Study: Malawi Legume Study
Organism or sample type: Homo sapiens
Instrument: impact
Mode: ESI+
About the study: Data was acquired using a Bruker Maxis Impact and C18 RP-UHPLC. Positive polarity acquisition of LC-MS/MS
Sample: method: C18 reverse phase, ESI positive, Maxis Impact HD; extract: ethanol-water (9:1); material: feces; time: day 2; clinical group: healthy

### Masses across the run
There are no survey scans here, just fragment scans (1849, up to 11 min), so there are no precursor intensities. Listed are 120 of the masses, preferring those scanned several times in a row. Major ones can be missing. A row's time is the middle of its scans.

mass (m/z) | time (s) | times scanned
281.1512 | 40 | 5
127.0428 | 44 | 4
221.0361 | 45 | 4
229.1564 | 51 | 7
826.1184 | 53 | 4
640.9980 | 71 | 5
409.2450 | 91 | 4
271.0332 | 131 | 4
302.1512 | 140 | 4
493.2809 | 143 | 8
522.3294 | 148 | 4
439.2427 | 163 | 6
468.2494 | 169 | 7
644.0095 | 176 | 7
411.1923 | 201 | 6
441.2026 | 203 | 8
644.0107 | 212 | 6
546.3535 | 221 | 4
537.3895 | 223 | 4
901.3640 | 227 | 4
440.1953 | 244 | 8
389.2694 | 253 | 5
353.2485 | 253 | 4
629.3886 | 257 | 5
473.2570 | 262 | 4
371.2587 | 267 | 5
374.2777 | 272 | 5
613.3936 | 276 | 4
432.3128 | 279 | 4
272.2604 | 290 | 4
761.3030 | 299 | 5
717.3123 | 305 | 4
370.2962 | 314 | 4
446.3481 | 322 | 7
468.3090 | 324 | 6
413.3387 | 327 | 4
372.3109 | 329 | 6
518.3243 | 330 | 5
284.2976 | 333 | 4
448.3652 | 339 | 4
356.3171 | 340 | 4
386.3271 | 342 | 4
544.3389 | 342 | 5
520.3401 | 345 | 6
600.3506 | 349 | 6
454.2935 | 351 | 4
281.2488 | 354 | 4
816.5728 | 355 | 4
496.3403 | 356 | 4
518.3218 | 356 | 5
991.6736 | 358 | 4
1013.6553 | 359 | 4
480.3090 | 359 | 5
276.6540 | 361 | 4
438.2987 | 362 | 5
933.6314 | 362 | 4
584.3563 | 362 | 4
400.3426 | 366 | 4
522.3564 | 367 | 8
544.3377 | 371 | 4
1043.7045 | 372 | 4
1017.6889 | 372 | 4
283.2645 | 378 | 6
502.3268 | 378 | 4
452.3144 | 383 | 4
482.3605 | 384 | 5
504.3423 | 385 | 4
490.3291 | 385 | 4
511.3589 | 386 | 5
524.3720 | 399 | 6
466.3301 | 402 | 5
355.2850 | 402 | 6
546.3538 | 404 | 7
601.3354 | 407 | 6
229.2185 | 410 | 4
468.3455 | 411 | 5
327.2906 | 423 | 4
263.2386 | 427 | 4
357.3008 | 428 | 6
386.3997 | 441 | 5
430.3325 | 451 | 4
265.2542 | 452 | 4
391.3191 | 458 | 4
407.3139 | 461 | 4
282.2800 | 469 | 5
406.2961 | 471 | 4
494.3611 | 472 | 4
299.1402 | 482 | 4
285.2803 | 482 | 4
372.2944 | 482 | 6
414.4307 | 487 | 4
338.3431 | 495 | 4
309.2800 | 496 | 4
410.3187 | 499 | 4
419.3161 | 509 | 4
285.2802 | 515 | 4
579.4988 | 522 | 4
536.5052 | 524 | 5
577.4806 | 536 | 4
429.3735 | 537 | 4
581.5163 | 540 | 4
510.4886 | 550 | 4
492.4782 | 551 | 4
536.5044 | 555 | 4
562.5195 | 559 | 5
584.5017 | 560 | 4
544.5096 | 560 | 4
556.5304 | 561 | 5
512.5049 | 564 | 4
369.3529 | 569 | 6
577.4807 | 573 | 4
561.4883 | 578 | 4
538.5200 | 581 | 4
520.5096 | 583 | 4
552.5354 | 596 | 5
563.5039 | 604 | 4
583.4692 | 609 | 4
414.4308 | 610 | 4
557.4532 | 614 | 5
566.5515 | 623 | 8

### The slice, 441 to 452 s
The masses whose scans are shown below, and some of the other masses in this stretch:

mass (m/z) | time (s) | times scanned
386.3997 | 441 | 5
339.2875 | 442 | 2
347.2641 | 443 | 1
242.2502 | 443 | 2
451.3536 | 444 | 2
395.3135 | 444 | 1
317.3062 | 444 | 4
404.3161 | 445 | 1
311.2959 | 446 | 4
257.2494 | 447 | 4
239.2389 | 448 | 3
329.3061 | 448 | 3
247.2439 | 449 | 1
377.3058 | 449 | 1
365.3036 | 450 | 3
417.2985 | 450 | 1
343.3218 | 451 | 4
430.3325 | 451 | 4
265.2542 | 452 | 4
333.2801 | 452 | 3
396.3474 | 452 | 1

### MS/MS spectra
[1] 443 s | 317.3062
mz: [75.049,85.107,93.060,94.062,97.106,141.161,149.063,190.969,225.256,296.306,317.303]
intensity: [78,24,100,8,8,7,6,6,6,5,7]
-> Ion formula C19H41O3+; adduct and structure open. This scan alone may not settle the call. Some main peaks are unassigned, so the spectrum may be mixed.

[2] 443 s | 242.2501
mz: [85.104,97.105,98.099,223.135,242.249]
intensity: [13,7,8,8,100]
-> Ion formula C15H32NO+; adduct and structure open. This scan alone may not settle the call.

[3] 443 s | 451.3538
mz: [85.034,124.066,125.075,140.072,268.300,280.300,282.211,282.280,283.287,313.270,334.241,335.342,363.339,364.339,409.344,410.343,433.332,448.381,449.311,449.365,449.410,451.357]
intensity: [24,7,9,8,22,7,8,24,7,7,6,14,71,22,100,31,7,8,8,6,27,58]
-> Tentative formulas, best first: C26H47N2O4+, score 0.38. Precursor loses C2H2O to 409.344.

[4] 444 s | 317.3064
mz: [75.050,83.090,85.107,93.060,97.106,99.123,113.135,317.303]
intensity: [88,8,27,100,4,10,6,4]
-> Best ion formula, uncertain: C19H41O3+. This scan alone may not settle the call. Some main peaks are unassigned, so the spectrum may be mixed.

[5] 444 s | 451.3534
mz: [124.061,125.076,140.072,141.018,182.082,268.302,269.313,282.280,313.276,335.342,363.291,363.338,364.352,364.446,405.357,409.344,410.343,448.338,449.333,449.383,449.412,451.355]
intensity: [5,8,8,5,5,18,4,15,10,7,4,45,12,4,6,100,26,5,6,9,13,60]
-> Tentative formulas, best first: C26H47N2O4+, score 0.47. Precursor loses C2H2O to 409.344.

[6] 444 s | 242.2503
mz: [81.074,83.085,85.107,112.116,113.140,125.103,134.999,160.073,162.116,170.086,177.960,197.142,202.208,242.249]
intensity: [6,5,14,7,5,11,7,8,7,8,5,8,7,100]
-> Best ion formula, uncertain: C15H32NO+. This scan alone may not settle the call.

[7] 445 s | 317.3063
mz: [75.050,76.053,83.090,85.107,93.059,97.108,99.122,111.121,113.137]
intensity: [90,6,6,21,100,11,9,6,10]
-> Best ion formula, uncertain: C19H41O3+. This scan alone may not settle the call. Some main peaks are unassigned, so the spectrum may be mixed.

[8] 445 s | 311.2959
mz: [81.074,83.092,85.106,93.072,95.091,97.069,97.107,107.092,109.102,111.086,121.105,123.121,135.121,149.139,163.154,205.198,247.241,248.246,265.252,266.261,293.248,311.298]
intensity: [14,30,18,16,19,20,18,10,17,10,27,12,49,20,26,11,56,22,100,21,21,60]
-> Tentatively the lipid FA 18:1 ethyl ester (C20H38O2, [M+H]+). Some main peaks are unassigned, so the spectrum may be mixed.

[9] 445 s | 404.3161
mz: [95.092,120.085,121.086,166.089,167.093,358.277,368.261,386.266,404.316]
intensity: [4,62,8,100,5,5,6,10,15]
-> Ion formula C25H42NO3+; adduct and structure open. This scan alone may not settle the call. Some main peaks are unassigned, so the spectrum may be mixed.

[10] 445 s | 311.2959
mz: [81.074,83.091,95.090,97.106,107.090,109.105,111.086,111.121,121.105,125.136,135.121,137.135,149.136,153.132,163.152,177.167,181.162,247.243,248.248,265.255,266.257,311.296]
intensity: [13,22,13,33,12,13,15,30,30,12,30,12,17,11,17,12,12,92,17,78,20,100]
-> Ion formula C20H39O2+; adduct and structure open. This scan alone may not settle the call. Some main peaks are unassigned, so the spectrum may be mixed.

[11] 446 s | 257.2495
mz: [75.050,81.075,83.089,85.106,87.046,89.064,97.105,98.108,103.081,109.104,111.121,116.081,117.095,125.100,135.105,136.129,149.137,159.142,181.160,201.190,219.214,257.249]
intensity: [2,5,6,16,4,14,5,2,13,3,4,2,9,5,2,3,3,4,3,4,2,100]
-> Best ion formula, uncertain: C16H33O2+.

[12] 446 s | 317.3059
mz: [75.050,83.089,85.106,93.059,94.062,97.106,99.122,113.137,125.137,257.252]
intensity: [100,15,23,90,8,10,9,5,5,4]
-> Ion formula C19H41O3+; adduct and structure open. This scan alone may not settle the call. Some main peaks are unassigned, so the spectrum may be mixed.

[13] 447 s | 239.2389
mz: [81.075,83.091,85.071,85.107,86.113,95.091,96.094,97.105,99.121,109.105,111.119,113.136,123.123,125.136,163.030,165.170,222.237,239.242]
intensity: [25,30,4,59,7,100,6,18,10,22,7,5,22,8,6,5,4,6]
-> Best ion formula, uncertain: C16H31O+. Some main peaks are unassigned, so the spectrum may be mixed.

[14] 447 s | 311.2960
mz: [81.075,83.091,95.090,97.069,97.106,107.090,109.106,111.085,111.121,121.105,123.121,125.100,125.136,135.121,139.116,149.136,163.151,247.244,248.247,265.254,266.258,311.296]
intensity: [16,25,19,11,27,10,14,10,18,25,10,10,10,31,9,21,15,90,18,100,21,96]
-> Ion formula C20H39O2+; adduct and structure open. This scan alone may not settle the call.

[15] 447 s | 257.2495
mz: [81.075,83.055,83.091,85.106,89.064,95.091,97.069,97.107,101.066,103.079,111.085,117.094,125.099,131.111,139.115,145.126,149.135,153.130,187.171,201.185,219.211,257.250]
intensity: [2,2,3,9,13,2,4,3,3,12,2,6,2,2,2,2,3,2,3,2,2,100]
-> Ion formula C16H33O2+; adduct and structure open. This scan alone may not settle the call.

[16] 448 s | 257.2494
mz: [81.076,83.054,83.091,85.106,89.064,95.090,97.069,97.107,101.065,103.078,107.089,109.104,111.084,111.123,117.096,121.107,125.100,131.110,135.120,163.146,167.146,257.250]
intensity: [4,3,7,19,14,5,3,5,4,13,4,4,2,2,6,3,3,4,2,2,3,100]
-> Ion formula C16H33O2+; adduct and structure open. This scan alone may not settle the call.

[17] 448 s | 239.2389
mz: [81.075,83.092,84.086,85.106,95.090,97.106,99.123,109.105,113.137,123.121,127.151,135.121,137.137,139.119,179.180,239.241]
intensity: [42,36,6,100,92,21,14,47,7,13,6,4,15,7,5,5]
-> Best ion formula, uncertain: C16H31O+. Some main peaks are unassigned, so the spectrum may be mixed.

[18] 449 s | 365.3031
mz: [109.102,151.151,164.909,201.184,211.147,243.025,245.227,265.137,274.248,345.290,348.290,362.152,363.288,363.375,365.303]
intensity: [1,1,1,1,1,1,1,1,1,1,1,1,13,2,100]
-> Tentative formulas, best first: C23H41O3+, score 0.20.

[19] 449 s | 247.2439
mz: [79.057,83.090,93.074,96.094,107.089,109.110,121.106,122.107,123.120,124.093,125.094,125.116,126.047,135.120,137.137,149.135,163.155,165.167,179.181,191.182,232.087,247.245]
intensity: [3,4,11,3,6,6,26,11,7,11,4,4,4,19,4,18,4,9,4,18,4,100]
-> Best ion formula, uncertain: C18H31+. This scan alone may not settle the call.

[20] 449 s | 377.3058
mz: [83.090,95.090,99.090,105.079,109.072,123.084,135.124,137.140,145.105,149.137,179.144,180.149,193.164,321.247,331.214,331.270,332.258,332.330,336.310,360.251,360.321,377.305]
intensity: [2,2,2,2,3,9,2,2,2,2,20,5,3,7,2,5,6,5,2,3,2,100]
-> Best ion formula, uncertain: C24H41O3+.

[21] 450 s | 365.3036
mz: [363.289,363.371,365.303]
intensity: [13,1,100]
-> Best ion formula, uncertain: C23H41O3+. This scan alone may not settle the call.

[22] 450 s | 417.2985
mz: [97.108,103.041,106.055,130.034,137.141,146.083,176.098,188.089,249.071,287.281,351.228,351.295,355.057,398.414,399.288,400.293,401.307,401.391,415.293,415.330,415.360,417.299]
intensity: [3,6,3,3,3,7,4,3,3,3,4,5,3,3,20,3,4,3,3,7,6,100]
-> Best ion formula, uncertain: C24H42NaO4+. This ion alone may not settle the call.

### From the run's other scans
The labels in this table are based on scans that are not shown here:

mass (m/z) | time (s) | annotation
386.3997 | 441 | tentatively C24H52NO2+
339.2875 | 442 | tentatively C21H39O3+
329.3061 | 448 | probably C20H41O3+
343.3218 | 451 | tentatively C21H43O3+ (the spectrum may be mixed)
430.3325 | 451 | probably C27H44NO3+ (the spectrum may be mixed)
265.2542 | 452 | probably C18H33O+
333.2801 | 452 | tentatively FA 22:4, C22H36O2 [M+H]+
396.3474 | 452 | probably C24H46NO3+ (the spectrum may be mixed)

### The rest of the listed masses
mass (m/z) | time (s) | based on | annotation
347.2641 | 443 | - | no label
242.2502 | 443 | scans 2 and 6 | probably C15H32NO+
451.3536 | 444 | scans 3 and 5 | no label
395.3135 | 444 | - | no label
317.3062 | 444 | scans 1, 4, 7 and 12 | probably C19H41O3+ (the spectrum may be mixed)
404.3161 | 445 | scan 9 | probably C25H42NO3+ (the spectrum may be mixed)
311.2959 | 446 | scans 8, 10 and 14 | tentatively FA 18:1 ethyl ester, C20H38O2 [M+H]+ (the spectrum may be mixed)
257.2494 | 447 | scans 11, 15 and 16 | tentatively C16H33O2+
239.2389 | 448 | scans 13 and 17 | tentatively C16H31O+ (the spectrum may be mixed)
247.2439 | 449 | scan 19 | tentatively C18H31+
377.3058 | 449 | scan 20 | tentatively C24H41O3+
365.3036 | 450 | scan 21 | tentatively C23H41O3+
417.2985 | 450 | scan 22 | tentatively C24H42NaO4+